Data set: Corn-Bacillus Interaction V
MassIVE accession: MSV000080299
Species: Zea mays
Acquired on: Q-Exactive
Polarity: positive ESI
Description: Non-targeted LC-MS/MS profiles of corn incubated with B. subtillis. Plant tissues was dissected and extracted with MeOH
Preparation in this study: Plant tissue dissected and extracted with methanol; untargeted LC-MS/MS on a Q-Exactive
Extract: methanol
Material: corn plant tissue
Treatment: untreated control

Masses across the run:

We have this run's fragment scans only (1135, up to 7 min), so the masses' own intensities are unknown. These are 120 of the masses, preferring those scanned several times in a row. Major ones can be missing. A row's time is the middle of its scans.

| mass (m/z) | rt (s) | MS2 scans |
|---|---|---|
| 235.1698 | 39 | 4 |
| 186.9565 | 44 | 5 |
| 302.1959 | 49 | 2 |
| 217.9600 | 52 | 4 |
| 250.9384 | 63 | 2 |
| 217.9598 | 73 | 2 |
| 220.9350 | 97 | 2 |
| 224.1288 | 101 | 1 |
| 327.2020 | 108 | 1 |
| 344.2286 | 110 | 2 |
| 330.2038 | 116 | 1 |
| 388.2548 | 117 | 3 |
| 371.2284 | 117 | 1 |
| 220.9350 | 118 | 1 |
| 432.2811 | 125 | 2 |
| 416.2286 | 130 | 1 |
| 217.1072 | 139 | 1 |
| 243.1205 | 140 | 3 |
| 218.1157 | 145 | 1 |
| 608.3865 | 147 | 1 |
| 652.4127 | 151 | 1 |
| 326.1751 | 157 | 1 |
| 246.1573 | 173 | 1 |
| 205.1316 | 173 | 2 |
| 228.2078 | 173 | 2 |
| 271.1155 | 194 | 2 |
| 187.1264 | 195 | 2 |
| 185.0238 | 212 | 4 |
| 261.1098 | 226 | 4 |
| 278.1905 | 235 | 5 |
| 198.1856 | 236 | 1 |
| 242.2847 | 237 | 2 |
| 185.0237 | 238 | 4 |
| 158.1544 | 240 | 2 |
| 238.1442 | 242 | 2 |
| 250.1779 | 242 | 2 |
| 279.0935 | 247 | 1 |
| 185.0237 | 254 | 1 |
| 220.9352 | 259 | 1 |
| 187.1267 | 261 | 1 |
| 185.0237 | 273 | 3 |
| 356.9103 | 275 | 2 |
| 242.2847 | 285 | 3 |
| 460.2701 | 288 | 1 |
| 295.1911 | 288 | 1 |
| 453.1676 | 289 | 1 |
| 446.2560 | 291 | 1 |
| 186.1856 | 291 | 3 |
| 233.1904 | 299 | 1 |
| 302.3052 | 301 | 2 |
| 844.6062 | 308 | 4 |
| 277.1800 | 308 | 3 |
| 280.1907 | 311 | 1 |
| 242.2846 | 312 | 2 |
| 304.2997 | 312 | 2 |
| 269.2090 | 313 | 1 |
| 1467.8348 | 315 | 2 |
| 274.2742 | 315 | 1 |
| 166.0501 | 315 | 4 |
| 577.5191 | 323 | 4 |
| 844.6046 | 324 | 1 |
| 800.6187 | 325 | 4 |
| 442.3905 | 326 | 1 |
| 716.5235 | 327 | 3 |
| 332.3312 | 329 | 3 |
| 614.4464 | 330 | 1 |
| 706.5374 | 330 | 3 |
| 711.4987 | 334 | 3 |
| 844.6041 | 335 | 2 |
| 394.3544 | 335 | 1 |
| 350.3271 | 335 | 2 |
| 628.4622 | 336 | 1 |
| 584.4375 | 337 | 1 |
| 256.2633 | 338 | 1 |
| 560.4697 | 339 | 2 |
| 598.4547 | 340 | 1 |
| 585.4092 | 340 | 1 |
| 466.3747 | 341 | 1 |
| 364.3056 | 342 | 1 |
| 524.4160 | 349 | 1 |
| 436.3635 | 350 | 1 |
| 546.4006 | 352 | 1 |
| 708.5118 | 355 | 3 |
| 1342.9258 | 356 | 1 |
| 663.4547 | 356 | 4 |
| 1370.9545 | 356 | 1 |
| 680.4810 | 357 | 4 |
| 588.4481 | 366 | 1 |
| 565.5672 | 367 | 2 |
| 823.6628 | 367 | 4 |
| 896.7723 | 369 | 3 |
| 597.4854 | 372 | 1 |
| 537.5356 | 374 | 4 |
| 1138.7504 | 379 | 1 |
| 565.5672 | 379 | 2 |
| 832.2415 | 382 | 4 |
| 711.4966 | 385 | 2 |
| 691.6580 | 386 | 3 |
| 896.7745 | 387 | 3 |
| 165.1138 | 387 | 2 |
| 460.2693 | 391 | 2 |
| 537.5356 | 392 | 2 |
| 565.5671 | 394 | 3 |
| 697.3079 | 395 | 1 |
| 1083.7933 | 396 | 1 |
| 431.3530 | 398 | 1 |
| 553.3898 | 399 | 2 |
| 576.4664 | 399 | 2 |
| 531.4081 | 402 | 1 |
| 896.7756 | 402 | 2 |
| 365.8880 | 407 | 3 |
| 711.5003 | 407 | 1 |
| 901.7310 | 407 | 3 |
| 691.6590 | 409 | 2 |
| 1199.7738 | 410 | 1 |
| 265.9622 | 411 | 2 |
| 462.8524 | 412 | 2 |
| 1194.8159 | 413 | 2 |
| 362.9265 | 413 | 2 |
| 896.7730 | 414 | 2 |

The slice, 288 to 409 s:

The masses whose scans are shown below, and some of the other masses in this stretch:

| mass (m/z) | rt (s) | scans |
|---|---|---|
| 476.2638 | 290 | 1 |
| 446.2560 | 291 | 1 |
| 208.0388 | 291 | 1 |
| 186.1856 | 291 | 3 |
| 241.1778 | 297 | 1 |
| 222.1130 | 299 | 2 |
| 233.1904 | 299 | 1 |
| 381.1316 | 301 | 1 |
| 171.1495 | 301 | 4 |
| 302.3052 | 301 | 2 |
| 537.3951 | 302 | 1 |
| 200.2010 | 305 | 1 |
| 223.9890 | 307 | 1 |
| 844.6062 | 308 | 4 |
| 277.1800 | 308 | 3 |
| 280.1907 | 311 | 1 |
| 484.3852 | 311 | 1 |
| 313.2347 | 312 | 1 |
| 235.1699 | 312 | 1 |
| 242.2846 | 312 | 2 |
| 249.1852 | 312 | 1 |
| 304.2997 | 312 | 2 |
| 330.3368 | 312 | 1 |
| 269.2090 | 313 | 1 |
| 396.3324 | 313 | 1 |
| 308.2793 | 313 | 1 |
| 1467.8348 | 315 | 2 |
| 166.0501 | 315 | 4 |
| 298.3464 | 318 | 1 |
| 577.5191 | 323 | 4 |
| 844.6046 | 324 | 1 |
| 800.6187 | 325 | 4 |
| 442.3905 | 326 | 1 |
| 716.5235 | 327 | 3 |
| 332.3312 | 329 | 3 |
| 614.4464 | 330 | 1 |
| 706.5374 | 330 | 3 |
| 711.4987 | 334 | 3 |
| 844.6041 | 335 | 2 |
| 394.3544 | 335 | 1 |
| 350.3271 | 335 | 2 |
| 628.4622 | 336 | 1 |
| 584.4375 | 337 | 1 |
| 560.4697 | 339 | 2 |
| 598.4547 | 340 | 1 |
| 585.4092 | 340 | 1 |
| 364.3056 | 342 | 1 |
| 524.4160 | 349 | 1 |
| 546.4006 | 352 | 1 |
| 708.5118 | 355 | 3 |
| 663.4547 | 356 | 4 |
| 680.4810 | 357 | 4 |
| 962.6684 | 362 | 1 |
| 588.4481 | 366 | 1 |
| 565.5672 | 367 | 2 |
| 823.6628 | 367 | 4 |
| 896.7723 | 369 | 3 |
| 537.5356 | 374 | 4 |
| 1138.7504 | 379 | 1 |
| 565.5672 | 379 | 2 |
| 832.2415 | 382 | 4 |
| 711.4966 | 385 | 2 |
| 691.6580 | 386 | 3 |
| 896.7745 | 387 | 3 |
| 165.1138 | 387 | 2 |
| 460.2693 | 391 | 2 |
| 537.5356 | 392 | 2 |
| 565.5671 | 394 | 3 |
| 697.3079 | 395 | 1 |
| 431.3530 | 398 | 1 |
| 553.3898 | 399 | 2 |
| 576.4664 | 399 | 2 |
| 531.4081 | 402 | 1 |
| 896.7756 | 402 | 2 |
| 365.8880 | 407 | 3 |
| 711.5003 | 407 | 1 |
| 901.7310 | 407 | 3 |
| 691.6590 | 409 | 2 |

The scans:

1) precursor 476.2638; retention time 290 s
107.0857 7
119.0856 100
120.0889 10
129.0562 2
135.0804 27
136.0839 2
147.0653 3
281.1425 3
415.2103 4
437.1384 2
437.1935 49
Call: No formula scored well. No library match.

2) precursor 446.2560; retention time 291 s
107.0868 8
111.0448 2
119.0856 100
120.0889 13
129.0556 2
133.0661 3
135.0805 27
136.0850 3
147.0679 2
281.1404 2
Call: Ion C25H36NO6+, likely [M+NH4]+ of C25H32O6; structure open. Estimated probability 0.89.
Candidates for C25H32O6 [M+NH4]+, with the chance of each: Cc1ccc(C2OC(C(O)CO)C3OC(c4ccc(C)c(C)c4)OC(C)C3O2)cc1C: 13%; Cc1ccc(C2OC3COC(c4ccc(C(C)C)cc4)OC3C(C(O)CO)O2)cc1C: 9%; Cc1ccc(C2OCC3OC(c4ccc(C(C)C)cc4)OC(C(O)CO)C3O2)cc1C: 5%; none of these: 73%
Peak assignments: 135.0805 C9H11O+; 119.0856 C9H11+

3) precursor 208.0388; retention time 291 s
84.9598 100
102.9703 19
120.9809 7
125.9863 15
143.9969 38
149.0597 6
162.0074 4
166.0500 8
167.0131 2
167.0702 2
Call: Likely calcium adduct ion: CaC7H10N3O2+. Estimated probability 0.80.

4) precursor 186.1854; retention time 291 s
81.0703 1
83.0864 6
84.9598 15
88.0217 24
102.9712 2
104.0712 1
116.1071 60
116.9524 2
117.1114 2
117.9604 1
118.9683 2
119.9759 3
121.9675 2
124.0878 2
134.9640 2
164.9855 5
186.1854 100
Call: Ion C11H24NO+, likely [M+H]+ of C11H23NO; structure open. Estimated probability 0.71.
Candidates for C11H23NO [M+H]+, with the chance of each: N-[(2S)-2-methylbutyl]hexanamide, CCCCCC(=O)NCC(C)CC: 6%; CCC(C)CNC(=O)C(C)C(C)C (in silico): 6%; 3-methyl-N-(2-methylbutyl)pentanamide, CCC(C)CNC(=O)CC(C)CC: 4%; 4-methyl-N-(2-methylbutyl)pentanamide, CCC(C)CNC(=O)CCC(C)C: 4%; N-pentylhexanamide, CCCCCNC(=O)CCCCC: 3%; none of these: 77%
Peak assignments: 186.1854 C11H24NO+ (precursor); 116.1071 C6H14NO+ (C5H10 lost); 83.0864 C6H11+

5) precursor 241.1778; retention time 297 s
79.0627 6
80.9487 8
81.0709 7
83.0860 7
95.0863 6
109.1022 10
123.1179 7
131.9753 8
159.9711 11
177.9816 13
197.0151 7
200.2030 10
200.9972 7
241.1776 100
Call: Ion formula probably C12H26NaO3+. Another ion of the same compound would help confirm this.

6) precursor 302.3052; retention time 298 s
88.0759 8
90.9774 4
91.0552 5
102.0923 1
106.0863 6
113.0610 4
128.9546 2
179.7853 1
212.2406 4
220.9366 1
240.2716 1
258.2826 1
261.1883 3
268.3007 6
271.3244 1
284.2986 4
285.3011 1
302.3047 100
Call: The ion is C18H40NO2+. A better scan would help confirm this.

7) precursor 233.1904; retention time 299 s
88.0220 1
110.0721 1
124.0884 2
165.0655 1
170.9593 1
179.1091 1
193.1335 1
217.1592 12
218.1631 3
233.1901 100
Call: Ion formula probably C16H25O+. Estimated probability 0.52.
Candidates for C16H24O [M+H]+, with the chance of each: 1-(3,5-ditert-butylphenyl)ethanone, CC(=O)c1cc(C(C)(C)C)cc(C(C)(C)C)c1: 17%; none of these: 83%
Peak assignments: 233.1901 C16H25O+ (precursor); 217.1592 C15H21O+ (CH4 lost)

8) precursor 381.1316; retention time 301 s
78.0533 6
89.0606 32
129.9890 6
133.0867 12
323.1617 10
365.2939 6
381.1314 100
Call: Ion formula probably C20H22NaO6+. A better scan would help confirm this. Estimated probability 0.73.
Peak assignments: 381.1314 C20H22NaO6+ (precursor); 133.0867 C6H13O3+; 129.9890 C4H2O5+•; 89.0606 C4H9O2+

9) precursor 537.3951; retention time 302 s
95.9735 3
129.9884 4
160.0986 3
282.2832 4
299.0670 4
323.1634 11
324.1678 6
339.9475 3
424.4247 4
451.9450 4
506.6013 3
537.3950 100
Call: Ion formula probably C35H53O4+.

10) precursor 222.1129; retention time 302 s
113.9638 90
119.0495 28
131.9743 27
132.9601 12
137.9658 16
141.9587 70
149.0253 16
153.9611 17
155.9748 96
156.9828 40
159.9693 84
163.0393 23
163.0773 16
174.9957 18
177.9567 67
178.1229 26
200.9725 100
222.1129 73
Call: Ion formula probably C12H16NO3+. This spectrum alone may not be enough to confirm it. Some main peaks are unassigned, so the spectrum may be mixed.

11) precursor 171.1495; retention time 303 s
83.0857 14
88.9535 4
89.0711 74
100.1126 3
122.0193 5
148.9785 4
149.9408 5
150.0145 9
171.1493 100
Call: Ion C9H19N2O+, likely [M+H]+ of C9H18N2O; structure open. A better scan would help confirm this. Estimated probability 0.87.
Candidates for C9H18N2O [M+H]+, with the chance of each: 1-Cyclohexyl-3-ethylurea, CCNC(=O)NC1CCCCC1: 11%; none of these: 89%
Peak assignments: 171.1493 C9H19N2O+ (precursor); 89.0711 C3H9N2O+ (C6H10 lost); 83.0857 C6H11+ (C3H8N2O lost)

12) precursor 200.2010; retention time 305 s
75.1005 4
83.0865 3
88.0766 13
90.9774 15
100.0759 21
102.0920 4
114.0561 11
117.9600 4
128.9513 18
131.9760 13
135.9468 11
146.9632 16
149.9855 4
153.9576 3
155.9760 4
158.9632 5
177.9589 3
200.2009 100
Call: Ion C12H26NO+, likely [M+H]+ of C12H25NO; structure open.

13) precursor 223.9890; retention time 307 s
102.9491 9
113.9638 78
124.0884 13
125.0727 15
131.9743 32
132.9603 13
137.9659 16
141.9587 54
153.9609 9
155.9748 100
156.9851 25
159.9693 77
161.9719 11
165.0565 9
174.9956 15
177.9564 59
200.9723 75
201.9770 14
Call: Likely inorganic or metal-containing ion. Estimated probability 0.80.

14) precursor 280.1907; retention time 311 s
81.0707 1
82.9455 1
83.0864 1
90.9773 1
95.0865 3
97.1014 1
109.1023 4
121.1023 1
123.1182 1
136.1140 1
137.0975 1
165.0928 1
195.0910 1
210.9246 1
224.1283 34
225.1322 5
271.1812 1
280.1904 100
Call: The ion is C16H26NO3+. A better scan would help confirm this. Estimated probability 0.97.
Peak assignments: 280.1904 C16H26NO3+ (precursor); 224.1283 C12H18NO3+ (C4H8 lost); 95.0865 C7H11+

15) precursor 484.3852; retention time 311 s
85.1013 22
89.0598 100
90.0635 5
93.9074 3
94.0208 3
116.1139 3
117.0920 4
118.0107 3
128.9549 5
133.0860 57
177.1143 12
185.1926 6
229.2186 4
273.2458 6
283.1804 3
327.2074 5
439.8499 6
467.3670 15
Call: [M+NH4]+ of C24H50O8; a weak lead is CCCCCCCCCCOCCOCCOCCOCCOCCOCCOCCO or something close to it. A better scan would help confirm this. Estimated probability 0.62.
Peak assignments: 177.1143 C11H15NO+•; 133.0860 C6H13O3+; 89.0598 C4H9O2+; 85.1013 C6H13+

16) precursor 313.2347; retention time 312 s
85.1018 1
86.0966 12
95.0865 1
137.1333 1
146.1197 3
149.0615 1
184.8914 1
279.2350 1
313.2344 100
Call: No formula scored well. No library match.

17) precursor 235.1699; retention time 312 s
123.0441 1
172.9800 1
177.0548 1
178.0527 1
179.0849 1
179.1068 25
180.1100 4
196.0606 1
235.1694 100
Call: Ion C15H23O2+, likely [M+H]+ of C15H22O2; structure open. A better scan would help confirm this. Estimated probability 0.75.
Peak assignments: 235.1694 C15H23O2+ (precursor); 179.1068 C11H15O2+ (C4H8 lost); 123.0441 C7H7O2+

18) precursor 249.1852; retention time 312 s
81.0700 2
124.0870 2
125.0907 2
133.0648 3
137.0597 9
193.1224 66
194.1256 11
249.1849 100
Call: [M+H]+ of C16H24O2, probably 3',5'-Bis(tert-butyl)-4'-hydroxyacetophenone, CC(=O)c1cc(C(C)(C)C)c(O)c(C(C)(C)C)c1. Estimated probability 0.86.
Candidates for C16H24O2 [M+H]+, with the chance of each: 3',5'-Bis(tert-butyl)-4'-hydroxyacetophenone, CC(=O)c1cc(C(C)(C)C)c(O)c(C(C)(C)C)c1: 86%; 1-(3,5-dibutyl-4-hydroxyphenyl)ethanone, CCCCc1cc(C(C)=O)cc(CCCC)c1O: 4%; none of these: 10%
Peak assignments: 249.1849 C16H25O2+ (precursor); 193.1224 C12H17O2+ (piece *c1cc(C(C)=O)cc(C(C)(C)C)c1O); 137.0597 C8H9O2+; 133.0648 C9H9O+

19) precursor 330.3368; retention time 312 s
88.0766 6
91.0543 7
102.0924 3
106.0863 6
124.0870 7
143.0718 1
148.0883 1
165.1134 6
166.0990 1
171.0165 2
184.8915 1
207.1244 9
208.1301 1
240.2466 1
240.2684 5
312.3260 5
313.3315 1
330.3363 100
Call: The ion is C20H44NO2+. A better scan would help confirm this.

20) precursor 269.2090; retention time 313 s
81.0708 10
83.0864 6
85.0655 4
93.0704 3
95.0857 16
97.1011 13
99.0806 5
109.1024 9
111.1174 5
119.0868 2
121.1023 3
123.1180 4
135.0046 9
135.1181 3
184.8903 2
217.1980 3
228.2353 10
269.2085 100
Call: No formula scored well. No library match.

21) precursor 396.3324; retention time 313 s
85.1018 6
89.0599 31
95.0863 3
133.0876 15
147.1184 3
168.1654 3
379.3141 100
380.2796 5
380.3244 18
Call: The ion is C20H46NO6+. A better scan would help confirm this. Some main peaks are unassigned, so the spectrum may be mixed.

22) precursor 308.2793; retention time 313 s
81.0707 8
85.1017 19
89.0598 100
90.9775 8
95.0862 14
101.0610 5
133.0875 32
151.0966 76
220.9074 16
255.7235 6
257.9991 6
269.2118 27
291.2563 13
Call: [M+NH4]+ of C16H34O4; a weak lead is 2-[2-(2-decoxyethoxy)ethoxy]ethanol, CCCCCCCCCCOCCOCCOCCO or something close to it. Estimated probability 0.54.
Peak assignments: 151.0966 C6H15O4+; 95.0862 C7H11+; 85.1017 C6H13+; 81.0707 C6H9+

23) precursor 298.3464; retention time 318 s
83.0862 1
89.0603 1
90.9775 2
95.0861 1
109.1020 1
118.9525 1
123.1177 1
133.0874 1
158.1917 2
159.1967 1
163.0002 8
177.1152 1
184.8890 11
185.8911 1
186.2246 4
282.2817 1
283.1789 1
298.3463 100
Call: Ion formula probably C20H44N+. This spectrum alone may not be enough to confirm it.

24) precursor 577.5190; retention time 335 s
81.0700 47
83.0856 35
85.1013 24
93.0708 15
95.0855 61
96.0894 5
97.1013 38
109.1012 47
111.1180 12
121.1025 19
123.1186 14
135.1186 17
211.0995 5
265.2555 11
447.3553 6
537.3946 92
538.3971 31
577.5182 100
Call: No formula scored well. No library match.

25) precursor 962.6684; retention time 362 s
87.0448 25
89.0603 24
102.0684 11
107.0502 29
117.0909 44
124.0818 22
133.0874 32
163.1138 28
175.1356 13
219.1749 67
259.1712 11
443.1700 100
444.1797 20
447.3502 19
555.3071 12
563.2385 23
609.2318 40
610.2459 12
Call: No formula scored well. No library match.

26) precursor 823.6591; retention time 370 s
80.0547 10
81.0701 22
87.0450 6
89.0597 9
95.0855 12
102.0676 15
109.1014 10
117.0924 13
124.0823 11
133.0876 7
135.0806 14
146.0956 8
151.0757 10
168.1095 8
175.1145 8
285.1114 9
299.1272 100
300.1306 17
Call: No formula scored well. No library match.

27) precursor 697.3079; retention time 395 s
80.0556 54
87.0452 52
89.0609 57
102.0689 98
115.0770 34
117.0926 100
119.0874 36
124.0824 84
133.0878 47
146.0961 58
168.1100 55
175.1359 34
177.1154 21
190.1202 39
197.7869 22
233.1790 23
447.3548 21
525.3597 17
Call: No formula scored well. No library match.

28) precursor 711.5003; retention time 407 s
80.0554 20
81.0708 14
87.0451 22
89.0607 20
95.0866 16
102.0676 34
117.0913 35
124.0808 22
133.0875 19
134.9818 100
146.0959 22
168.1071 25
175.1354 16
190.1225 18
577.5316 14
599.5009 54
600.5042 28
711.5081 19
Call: Ion formula probably C40H72O8P+. A better scan would help confirm this.

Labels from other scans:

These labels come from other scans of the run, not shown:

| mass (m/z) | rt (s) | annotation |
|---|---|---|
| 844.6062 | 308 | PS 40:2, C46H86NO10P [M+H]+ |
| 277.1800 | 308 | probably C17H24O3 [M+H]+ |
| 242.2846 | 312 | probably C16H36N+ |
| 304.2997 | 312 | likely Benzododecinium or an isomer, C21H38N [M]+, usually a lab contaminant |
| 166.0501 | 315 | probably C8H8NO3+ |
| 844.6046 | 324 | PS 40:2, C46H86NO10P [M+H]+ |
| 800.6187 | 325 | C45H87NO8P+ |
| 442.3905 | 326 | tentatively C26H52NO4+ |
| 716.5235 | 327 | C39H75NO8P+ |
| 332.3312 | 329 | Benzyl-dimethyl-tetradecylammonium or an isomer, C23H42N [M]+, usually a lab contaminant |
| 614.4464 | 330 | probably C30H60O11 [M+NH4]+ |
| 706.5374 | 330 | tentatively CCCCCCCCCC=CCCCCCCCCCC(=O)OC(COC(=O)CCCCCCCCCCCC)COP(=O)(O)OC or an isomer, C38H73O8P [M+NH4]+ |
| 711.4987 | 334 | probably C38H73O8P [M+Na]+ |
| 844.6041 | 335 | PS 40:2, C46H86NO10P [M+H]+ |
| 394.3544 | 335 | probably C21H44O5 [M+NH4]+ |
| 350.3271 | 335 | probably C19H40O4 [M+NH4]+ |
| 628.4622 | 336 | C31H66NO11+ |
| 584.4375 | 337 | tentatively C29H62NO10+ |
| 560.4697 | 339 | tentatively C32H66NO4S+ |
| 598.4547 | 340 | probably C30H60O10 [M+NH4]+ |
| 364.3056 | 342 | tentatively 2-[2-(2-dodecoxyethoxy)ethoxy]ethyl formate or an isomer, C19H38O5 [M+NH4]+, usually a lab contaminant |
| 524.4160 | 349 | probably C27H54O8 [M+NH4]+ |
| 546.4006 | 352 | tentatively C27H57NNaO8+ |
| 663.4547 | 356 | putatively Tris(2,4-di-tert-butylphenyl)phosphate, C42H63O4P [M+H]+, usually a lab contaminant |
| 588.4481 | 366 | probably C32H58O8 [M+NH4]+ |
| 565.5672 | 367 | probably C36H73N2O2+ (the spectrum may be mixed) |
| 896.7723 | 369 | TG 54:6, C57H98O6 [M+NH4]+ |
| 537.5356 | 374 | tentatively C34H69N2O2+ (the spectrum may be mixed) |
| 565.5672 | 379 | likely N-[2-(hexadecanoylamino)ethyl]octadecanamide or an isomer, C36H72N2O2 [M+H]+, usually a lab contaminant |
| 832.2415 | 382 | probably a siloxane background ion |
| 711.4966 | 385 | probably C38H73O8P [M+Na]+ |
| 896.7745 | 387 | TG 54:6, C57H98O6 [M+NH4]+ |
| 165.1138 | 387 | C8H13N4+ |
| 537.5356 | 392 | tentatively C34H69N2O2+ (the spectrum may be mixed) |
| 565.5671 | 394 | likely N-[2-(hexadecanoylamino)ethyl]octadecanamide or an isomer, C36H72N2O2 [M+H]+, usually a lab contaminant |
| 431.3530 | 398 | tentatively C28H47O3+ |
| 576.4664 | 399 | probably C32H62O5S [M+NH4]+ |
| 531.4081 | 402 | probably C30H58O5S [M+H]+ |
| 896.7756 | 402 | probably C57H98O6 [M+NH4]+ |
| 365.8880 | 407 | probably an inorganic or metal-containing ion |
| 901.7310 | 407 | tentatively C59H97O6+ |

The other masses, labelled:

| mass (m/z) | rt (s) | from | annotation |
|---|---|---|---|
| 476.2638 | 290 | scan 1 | unknown |
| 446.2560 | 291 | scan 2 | probably C25H32O6 [M+NH4]+ |
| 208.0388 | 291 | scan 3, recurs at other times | probably a calcium adduct ion (perhaps background, or a peak's tail) |
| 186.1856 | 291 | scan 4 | probably C11H23NO [M+H]+ |
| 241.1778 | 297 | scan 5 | tentatively C12H26NaO3+ |
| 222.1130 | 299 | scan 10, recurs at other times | tentatively C12H16NO3+ (the spectrum may be mixed) (perhaps background, or a peak's tail) |
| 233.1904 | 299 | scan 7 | tentatively C16H25O+ |
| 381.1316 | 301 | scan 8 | tentatively C20H22NaO6+ |
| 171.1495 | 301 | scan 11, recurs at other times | probably C9H18N2O [M+H]+ (perhaps background, or a peak's tail) |
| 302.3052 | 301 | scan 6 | probably C18H40NO2+ |
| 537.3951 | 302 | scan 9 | tentatively C35H53O4+ |
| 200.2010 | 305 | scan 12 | probably C12H25NO [M+H]+ |
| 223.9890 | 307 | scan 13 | probably an inorganic or metal-containing ion |
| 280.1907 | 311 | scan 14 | probably C16H26NO3+ |
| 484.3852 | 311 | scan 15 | tentatively CCCCCCCCCCOCCOCCOCCOCCOCCOCCOCCO or an isomer, C24H50O8 [M+NH4]+, usually a lab contaminant |
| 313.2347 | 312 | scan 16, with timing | probably [M+Na]+ of the molecule that gives 308.2793 (tentatively 2-[2-(2-decoxyethoxy)ethoxy]ethanol or an isomer), usually a lab contaminant |
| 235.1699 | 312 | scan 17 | probably C15H22O2 [M+H]+ |
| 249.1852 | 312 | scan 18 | likely 3',5'-Bis(tert-butyl)-4'-hydroxyacetophenone, C16H24O2 [M+H]+, usually a lab contaminant |
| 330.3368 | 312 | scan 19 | probably C20H44NO2+ |
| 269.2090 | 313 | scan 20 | unknown |
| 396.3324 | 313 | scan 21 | probably C20H46NO6+ (the spectrum may be mixed) |
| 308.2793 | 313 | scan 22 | tentatively 2-[2-(2-decoxyethoxy)ethoxy]ethanol or an isomer, C16H34O4 [M+NH4]+, usually a lab contaminant |
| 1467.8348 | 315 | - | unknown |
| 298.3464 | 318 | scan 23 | tentatively C20H44N+ |
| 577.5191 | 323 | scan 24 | unknown |
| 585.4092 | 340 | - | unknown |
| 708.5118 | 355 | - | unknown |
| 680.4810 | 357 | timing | probably [M+NH4]+ of the molecule that gives 663.4547 (putatively Tris(2,4-di-tert-butylphenyl)phosphate), usually a lab contaminant |
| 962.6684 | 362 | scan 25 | unknown |
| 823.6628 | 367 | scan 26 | unknown |
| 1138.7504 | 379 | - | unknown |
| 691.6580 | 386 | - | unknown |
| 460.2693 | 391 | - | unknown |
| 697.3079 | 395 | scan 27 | unknown |
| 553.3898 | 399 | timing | probably [M+Na]+ of the molecule that gives 531.4081 (C30H58O5S) |
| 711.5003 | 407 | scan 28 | tentatively C40H72O8P+ |
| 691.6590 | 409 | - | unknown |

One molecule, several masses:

- At 313 s, 2 masses probably come from one molecule, tentatively 2-[2-(2-decoxyethoxy)ethoxy]ethanol or an isomer (C16H34O4), usually a lab contaminant: 308.2793 [M+NH4]+ and 313.2347 [M+Na]+.
- At 356 s, 2 masses probably come from one molecule, putatively Tris(2,4-di-tert-butylphenyl)phosphate (C42H63O4P), usually a lab contaminant: 663.4547 [M+H]+ and 680.4810 [M+NH4]+.
- At 402 s, 2 masses probably come from one molecule, C30H58O5S: 531.4081 [M+H]+ and 553.3898 [M+Na]+.